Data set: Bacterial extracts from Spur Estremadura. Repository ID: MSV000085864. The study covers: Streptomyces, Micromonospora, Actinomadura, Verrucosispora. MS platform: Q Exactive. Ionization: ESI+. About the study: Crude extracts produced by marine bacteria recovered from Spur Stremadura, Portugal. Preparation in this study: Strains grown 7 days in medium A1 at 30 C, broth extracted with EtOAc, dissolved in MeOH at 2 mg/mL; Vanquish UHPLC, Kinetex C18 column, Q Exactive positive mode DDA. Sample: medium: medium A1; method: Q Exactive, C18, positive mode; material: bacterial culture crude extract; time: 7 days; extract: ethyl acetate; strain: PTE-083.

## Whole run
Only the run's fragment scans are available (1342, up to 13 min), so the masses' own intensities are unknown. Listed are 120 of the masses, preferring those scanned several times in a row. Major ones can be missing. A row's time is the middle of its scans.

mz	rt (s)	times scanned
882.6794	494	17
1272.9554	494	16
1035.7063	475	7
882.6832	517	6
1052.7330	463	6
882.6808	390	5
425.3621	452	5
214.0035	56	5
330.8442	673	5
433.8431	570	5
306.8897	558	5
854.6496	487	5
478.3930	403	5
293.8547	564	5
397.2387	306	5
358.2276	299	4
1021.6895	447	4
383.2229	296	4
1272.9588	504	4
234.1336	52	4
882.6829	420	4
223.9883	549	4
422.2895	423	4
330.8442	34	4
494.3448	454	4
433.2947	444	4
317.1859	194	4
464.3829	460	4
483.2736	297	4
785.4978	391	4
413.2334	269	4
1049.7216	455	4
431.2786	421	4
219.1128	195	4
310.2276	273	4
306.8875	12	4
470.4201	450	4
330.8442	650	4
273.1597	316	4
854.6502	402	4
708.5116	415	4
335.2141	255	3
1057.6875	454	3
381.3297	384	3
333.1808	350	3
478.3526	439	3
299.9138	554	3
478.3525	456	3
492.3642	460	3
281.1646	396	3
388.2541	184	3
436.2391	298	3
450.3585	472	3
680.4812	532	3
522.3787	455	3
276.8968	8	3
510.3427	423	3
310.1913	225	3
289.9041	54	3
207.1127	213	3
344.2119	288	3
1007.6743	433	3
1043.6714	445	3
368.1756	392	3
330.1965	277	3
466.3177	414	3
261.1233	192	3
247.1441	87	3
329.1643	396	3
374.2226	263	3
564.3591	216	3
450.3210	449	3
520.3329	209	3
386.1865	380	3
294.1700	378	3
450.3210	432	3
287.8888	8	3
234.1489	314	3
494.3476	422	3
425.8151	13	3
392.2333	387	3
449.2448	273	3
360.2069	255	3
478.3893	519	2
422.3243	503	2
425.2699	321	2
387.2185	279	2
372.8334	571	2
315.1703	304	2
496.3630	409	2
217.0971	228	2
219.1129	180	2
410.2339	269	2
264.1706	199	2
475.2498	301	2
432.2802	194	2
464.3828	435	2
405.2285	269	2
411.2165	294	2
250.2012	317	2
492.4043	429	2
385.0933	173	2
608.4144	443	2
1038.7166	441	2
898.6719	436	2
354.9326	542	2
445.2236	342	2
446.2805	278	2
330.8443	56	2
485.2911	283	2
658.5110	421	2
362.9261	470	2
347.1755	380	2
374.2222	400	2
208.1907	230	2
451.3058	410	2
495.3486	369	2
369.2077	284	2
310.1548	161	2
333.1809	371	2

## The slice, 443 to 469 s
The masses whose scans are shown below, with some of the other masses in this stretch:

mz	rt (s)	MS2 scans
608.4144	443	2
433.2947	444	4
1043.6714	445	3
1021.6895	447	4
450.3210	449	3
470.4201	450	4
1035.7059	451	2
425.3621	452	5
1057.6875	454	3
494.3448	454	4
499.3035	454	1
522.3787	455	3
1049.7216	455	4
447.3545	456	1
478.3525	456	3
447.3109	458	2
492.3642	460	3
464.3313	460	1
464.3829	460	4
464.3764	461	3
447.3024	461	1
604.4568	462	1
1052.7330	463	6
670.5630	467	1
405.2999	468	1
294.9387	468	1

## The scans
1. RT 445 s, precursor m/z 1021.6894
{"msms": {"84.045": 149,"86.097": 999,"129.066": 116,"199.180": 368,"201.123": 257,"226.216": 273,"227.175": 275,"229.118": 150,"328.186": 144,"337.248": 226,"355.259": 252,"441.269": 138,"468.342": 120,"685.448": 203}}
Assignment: Tentatively CCCCCCCCCCCC1CC(=O)NC(CCC(N)=O)C(=O)NC(CC(C)C)C(=O)NC(CC(C)C)C(=O)NC(C(C)C)C(=O)NC(CC(=O)O)C(=O)NC(CC(C)C)C(=O)NC(CC(C)C)C(=O)O1 or a related isomer (C52H92N8O12, [M+H]+). Likely class: Peptidomimetics.

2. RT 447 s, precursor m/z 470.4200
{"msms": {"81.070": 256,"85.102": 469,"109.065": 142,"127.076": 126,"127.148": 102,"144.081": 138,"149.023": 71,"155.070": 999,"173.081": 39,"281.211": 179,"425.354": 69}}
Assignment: The ion is C28H56NO4+.

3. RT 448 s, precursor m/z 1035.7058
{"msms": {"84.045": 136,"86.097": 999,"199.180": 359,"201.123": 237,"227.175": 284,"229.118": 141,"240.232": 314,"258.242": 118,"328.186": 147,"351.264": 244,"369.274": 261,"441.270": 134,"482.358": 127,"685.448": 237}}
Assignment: Tentatively Halobacillin, CCCCCCCCCCCCC1CC(=O)NC(CCC(N)=O)C(=O)NC(CC(C)C)C(=O)NC(CC(C)C)C(=O)NC(C(C)C)C(=O)NC(CC(=O)O)C(=O)NC(CC(C)C)C(=O)NC(C(C)CC)C(=O)O1 or a related isomer (C53H94N8O12, [M+H]+).

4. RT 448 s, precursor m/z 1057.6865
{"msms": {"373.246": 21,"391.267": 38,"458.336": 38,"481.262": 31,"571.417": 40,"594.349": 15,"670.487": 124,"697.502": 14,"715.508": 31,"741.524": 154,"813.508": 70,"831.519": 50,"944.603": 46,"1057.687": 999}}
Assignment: Comes out with scan 3, and the two masses fit one molecule, C53H94N8O12, as [M+H]+ there and [M+Na]+ here. Tentatively Halobacillin, CCCCCCCCCCCCC1CC(=O)NC(CCC(N)=O)C(=O)NC(CC(C)C)C(=O)NC(CC(C)C)C(=O)NC(C(C)C)C(=O)NC(CC(=O)O)C(=O)NC(CC(C)C)C(=O)NC(C(C)CC)C(=O)O1 or a related isomer (C53H94N8O12, [M+Na]+).

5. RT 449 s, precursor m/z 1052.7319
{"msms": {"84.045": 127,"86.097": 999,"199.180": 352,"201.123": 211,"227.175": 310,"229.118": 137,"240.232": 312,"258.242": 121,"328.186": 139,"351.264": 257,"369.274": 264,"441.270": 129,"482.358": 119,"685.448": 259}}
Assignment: Tentatively Halobacillin, CCCCCCCCCCCCC1CC(=O)NC(CCC(N)=O)C(=O)NC(CC(C)C)C(=O)NC(CC(C)C)C(=O)NC(C(C)C)C(=O)NC(CC(=O)O)C(=O)NC(CC(C)C)C(=O)NC(C(C)CC)C(=O)O1 or a related isomer (C53H94N8O12, [M+NH4]+).

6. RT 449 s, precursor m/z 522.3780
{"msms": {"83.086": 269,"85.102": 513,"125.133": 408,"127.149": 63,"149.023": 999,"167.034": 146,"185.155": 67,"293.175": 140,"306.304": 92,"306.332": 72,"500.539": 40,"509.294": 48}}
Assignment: Likely formula C30H48O6 ([M+NH4]+, ion C30H52NO6+).

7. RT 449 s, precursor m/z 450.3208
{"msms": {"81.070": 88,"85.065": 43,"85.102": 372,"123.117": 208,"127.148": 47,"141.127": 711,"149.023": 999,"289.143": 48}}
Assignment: Likely formula C26H40O5 ([M+NH4]+, ion C26H44NO5+).

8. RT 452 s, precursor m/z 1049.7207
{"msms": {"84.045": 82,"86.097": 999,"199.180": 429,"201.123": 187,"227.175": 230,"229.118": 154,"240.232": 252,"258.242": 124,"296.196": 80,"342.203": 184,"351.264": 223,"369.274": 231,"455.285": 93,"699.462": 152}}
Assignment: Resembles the [M+H]+ spectrum of Surfactin D (CC(C)CCCCCCCCCCC1CC(=O)NC(CCC(=O)O)C(=O)NC(CC(C)C)C(=O)NC(CC(C)C)C(=O)NC(C(C)C)C(=O)NC(CC(=O)O)C(=O)NC(CC(C)C)C(=O)NC(CC(C)C)C(=O)O1, m/z 1050.7061); the precursor differs by +HN -O. Ion C54H97N8O12+, neutral C54H96N8O12. Likely change: O replaced by NH (such as acid to amide). Treat the relationship as a lead only.

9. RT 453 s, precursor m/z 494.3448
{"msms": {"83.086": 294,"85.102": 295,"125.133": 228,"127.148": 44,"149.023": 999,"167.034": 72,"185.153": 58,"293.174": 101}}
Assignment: Tentative composition C28H48NO6+. This ion alone may not settle the call.

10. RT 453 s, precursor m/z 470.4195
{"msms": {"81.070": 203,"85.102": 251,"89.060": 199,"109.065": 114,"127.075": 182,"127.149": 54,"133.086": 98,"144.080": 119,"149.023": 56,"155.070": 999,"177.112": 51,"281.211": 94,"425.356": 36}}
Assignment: The ion is C28H56NO4+.

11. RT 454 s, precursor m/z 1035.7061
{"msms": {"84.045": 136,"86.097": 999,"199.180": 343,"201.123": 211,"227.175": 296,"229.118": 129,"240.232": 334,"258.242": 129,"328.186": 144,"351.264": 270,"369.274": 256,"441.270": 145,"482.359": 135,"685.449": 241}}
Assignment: Tentatively Halobacillin, CCCCCCCCCCCCC1CC(=O)NC(CCC(N)=O)C(=O)NC(CC(C)C)C(=O)NC(CC(C)C)C(=O)NC(C(C)C)C(=O)NC(CC(=O)O)C(=O)NC(CC(C)C)C(=O)NC(C(C)CC)C(=O)O1 or a related isomer (C53H94N8O12, [M+H]+).

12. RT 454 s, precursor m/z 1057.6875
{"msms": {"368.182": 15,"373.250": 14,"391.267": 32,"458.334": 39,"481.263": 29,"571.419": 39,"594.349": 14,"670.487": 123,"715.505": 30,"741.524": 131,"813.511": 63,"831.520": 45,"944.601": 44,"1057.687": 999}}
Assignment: Appears at about the same time as scan 3, and together they fit one molecule, C53H94N8O12, as [M+H]+ there and [M+Na]+ here. Tentatively Halobacillin, CCCCCCCCCCCCC1CC(=O)NC(CCC(N)=O)C(=O)NC(CC(C)C)C(=O)NC(CC(C)C)C(=O)NC(C(C)C)C(=O)NC(CC(=O)O)C(=O)NC(CC(C)C)C(=O)NC(C(C)CC)C(=O)O1 or a related isomer (C53H94N8O12, [M+Na]+).

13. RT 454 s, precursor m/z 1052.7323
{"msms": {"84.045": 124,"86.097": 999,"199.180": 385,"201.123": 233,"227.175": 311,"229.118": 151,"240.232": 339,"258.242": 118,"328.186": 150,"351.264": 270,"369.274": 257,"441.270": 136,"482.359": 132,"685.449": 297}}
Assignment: Tentatively Halobacillin, CCCCCCCCCCCCC1CC(=O)NC(CCC(N)=O)C(=O)NC(CC(C)C)C(=O)NC(CC(C)C)C(=O)NC(C(C)C)C(=O)NC(CC(=O)O)C(=O)NC(CC(C)C)C(=O)NC(C(C)CC)C(=O)O1 or a related isomer (C53H94N8O12, [M+NH4]+).

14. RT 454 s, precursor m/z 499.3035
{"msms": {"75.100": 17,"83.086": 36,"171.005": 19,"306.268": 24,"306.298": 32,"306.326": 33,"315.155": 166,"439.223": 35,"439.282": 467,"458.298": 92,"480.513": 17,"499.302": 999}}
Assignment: Tentative composition C28H44NaO6+.

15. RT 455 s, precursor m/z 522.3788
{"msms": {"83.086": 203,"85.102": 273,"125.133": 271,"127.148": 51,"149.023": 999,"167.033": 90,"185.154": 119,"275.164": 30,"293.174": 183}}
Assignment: Likely formula C30H48O6 ([M+NH4]+, ion C30H52NO6+).

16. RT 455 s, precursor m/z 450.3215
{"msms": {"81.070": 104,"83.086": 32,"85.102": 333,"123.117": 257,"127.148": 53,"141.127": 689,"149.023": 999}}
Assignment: The ion is C26H44NO5+.

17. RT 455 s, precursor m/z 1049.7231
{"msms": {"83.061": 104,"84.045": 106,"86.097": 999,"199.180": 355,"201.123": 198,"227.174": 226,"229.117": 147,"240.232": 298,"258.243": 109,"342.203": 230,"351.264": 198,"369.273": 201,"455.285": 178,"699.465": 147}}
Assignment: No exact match. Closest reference: Surfactin D, CC(C)CCCCCCCCCCC1CC(=O)NC(CCC(=O)O)C(=O)NC(CC(C)C)C(=O)NC(CC(C)C)C(=O)NC(C(C)C)C(=O)NC(CC(=O)O)C(=O)NC(CC(C)C)C(=O)NC(CC(C)C)C(=O)O1 ([M+H]+ 1050.7061), shifted by -0.9840 (+HN -O). So [M+H]+ of C54H96N8O12. Probably O replaced by NH (such as acid to amide); the site is not known. Treat the relationship as a lead only.

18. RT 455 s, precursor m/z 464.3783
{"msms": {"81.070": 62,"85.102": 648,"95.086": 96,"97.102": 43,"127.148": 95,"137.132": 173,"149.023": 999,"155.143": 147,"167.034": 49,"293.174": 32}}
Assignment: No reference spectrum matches. Formula: undetermined. Small ions: 137.132 C10H17+, 127.148 C9H19+, 95.086 C7H11+, 85.102 C6H13+, 81.070 C6H9+.

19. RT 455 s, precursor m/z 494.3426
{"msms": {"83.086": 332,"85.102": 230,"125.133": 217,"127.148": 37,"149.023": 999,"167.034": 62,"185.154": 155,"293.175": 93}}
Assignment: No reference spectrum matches. Formula: undetermined. Small ions: 125.133 C9H17+, 85.102 C6H13+, 83.086 C6H11+.

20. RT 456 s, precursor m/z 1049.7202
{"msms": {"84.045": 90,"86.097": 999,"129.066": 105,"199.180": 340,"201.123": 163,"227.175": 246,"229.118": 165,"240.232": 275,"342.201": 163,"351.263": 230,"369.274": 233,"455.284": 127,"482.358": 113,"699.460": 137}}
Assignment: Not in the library, but it fragments like Surfactin D (CC(C)CCCCCCCCCCC1CC(=O)NC(CCC(=O)O)C(=O)NC(CC(C)C)C(=O)NC(CC(C)C)C(=O)NC(C(C)C)C(=O)NC(CC(=O)O)C(=O)NC(CC(C)C)C(=O)NC(CC(C)C)C(=O)O1) offset by -0.9840 = +HN -O. Ion C54H97N8O12+, neutral C54H96N8O12. Most simply O replaced by NH (such as acid to amide), position undetermined. The link is tentative.

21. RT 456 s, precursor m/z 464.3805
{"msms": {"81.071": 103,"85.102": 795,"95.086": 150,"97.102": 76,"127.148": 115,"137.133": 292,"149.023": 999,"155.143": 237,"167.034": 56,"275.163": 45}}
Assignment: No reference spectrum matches. Formula: undetermined. Small ions: 137.133 C10H17+, 127.148 C9H19+, 95.086 C7H11+, 85.102 C6H13+, 81.071 C6H9+.

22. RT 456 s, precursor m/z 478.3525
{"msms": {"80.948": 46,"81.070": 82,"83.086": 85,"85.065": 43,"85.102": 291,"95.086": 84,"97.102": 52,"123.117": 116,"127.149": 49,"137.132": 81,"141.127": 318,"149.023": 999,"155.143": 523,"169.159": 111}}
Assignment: Tentative composition C28H48NO5+.

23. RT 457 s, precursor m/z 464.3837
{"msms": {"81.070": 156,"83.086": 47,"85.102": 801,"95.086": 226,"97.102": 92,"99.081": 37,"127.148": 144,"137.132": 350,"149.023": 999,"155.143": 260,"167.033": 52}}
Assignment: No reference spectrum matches. Formula: undetermined. Small ions: 137.132 C10H17+, 127.148 C9H19+, 95.086 C7H11+, 85.102 C6H13+, 81.070 C6H9+.

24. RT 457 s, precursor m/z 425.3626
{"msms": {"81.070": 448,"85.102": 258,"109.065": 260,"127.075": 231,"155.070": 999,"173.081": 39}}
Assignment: Likely DINCH, CC(C)CCCCCCOC(=O)C1CCCCC1C(=O)OCCCCCCC(C)C (C26H48O4, [M+H]+).
Ranked candidates for C26H48O4 [M+H]+: DINCH, CC(C)CCCCCCOC(=O)C1CCCCC1C(=O)OCCCCCCC(C)C, p=0.82 | dinonyl cyclohexane-1,2-dicarboxylate, CCCCCCCCCOC(=O)C1CCCCC1C(=O)OCCCCCCCCC, p=0.04 | none of these, p=0.14

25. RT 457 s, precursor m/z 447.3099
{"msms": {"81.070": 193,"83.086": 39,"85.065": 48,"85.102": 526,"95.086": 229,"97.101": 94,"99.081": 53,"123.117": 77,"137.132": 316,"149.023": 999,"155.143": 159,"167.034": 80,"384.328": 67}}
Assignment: Likely formula C27H42O5 ([M+H]+, ion C27H43O5+).

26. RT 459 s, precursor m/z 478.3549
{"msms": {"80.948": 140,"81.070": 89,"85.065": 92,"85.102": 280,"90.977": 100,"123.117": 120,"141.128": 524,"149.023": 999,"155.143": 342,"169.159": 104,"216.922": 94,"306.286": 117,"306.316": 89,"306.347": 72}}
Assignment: Tentative composition C28H48NO5+.

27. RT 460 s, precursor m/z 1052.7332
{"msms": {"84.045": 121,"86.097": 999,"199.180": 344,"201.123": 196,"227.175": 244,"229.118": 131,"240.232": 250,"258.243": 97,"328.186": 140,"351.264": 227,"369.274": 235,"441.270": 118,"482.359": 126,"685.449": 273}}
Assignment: Tentatively Halobacillin, CCCCCCCCCCCCC1CC(=O)NC(CCC(N)=O)C(=O)NC(CC(C)C)C(=O)NC(CC(C)C)C(=O)NC(C(C)C)C(=O)NC(CC(=O)O)C(=O)NC(CC(C)C)C(=O)NC(C(C)CC)C(=O)O1 or a related isomer (C53H94N8O12, [M+NH4]+). Likely class: Peptidomimetics.

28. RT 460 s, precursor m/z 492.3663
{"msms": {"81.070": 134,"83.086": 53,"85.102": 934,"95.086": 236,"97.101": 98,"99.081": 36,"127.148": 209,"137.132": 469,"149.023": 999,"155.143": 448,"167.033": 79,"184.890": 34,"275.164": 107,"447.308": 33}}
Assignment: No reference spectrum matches. Formula: undetermined. Small ions: 137.132 C10H17+, 127.148 C9H19+, 95.086 C7H11+, 85.102 C6H13+, 81.070 C6H9+.

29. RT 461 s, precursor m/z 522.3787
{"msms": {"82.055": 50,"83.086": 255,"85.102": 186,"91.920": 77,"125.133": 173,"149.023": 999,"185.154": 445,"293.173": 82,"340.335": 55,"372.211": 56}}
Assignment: Likely formula C30H48O6 ([M+NH4]+, ion C30H52NO6+).

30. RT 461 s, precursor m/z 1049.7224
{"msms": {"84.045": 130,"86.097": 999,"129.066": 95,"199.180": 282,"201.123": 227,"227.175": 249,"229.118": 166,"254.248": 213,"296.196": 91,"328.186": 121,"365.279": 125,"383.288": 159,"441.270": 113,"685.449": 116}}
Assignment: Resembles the [M+H]+ spectrum of Surfactin D (CC(C)CCCCCCCCCCC1CC(=O)NC(CCC(=O)O)C(=O)NC(CC(C)C)C(=O)NC(CC(C)C)C(=O)NC(C(C)C)C(=O)NC(CC(=O)O)C(=O)NC(CC(C)C)C(=O)NC(CC(C)C)C(=O)O1, m/z 1050.7061); the precursor differs by +HN -O. That gives C54H96N8O12 ([M+H]+). The formula is firmer than the structure.

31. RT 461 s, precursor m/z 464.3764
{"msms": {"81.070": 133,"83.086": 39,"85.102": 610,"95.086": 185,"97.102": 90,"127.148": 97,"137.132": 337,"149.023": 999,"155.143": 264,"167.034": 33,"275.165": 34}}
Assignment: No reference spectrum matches. Candidate ion formulas, none certain: C25H54NO4S+ 0.38. Small ions: 137.132 C10H17+, 127.148 C9H19+, 95.086 C7H11+, 85.102 C6H13+, 81.070 C6H9+.

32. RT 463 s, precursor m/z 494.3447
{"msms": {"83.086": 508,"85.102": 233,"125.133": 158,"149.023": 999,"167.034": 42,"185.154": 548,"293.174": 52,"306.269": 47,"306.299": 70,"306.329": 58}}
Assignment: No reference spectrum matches. Candidate ion formulas, none certain: C26H49NNaO6+ 0.08. Small ions: 125.133 C9H17+, 85.102 C6H13+, 83.086 C6H11+.

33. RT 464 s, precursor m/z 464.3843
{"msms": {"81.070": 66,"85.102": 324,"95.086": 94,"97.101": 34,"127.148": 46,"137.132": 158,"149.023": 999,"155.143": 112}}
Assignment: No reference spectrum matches. Formula: undetermined. Small ions: 137.132 C10H17+, 95.086 C7H11+, 85.102 C6H13+, 81.070 C6H9+.

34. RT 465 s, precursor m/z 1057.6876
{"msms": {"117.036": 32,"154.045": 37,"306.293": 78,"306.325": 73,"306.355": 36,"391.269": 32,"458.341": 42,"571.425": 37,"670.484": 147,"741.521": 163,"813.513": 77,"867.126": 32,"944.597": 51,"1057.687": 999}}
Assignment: This mass peaks at the same time as that of scan 3, and together they fit one molecule, C53H94N8O12, as [M+H]+ there and [M+Na]+ here. Tentatively Halobacillin, CCCCCCCCCCCCC1CC(=O)NC(CCC(N)=O)C(=O)NC(CC(C)C)C(=O)NC(CC(C)C)C(=O)NC(C(C)C)C(=O)NC(CC(=O)O)C(=O)NC(CC(C)C)C(=O)NC(C(C)CC)C(=O)O1 or a related isomer (C53H94N8O12, [M+Na]+). A better scan would help confirm this.

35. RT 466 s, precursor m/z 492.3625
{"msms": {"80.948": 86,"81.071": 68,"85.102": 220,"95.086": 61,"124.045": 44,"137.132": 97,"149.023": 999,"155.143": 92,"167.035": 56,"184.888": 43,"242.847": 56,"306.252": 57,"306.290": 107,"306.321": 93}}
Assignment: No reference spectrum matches. Formula: undetermined. Small ions: 137.132 C10H17+, 95.086 C7H11+, 85.102 C6H13+, 81.071 C6H9+.

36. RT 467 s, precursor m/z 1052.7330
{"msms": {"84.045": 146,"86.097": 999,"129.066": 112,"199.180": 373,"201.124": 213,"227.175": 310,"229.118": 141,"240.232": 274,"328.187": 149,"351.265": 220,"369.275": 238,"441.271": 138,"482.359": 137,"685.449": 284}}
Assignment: Tentatively Halobacillin, CCCCCCCCCCCCC1CC(=O)NC(CCC(N)=O)C(=O)NC(CC(C)C)C(=O)NC(CC(C)C)C(=O)NC(C(C)C)C(=O)NC(CC(=O)O)C(=O)NC(CC(C)C)C(=O)NC(C(C)CC)C(=O)O1 or a related isomer (C53H94N8O12, [M+NH4]+). Likely class: Peptidomimetics.

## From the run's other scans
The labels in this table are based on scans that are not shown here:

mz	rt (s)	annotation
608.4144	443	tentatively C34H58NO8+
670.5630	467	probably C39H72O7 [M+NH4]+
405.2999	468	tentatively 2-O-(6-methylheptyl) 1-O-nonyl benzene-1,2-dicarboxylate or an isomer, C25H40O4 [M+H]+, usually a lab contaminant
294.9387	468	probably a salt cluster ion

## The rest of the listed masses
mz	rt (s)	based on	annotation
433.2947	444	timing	probably [M+H]+ of the molecule that gives 450.3210 (C26H40O5)
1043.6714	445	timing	probably [M+Na]+ of the molecule that gives 1021.6895 (C52H92N8O12)
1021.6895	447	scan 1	tentatively CCCCCCCCCCCC1CC(=O)NC(CCC(N)=O)C(=O)NC(CC(C)C)C(=O)NC(CC(C)C)C(=O)NC(C(C)C)C(=O)NC(CC(=O)O)C(=O)NC(CC(C)C)C(=O)NC(CC(C)C)C(=O)O1 or an isomer, C52H92N8O12 [M+H]+
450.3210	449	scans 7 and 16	probably C26H40O5 [M+NH4]+
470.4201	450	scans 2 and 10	C28H56NO4+
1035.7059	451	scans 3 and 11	tentatively Halobacillin or an isomer, C53H94N8O12 [M+H]+
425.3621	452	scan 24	likely DINCH, C26H48O4 [M+H]+, usually a lab contaminant
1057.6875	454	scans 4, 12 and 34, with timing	probably [M+Na]+ of the molecule that gives 1035.7059 (tentatively Halobacillin or an isomer)
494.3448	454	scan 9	tentatively C28H48NO6+
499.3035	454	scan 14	tentatively C28H44NaO6+
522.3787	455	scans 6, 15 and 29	probably C30H48O6 [M+NH4]+
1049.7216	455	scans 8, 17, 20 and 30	probably C54H96N8O12 [M+H]+
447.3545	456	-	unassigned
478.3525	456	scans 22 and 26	tentatively C28H48NO5+
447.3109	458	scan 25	probably C27H42O5 [M+H]+
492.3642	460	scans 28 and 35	unassigned
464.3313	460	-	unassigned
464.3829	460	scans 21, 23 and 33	unassigned
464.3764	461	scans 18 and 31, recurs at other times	unassigned (perhaps background, or a peak's tail)
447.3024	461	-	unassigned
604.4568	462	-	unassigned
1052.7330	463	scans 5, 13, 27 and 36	tentatively Halobacillin or an isomer, C53H94N8O12 [M+NH4]+

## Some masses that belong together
- At 447 s, 2 masses probably come from one molecule, tentatively CCCCCCCCCCCC1CC(=O)NC(CCC(N)=O)C(=O)NC(CC(C)C)C(=O)NC(CC(C)C)C(=O)NC(C(C)C)C(=O)NC(CC(=O)O)C(=O)NC(CC(C)C)C(=O)NC(CC(C)C)C(=O)O1 or an isomer (C52H92N8O12): 1021.6895 [M+H]+ and 1043.6714 [M+Na]+.
- At 449 s, 2 masses probably come from one molecule, C26H40O5: 450.3210 [M+NH4]+ and 433.2947 [M+H]+.
- At 451 s, 2 masses probably come from one molecule, tentatively Halobacillin or an isomer (C53H94N8O12): 1035.7059 [M+H]+ and 1057.6875 [M+Na]+.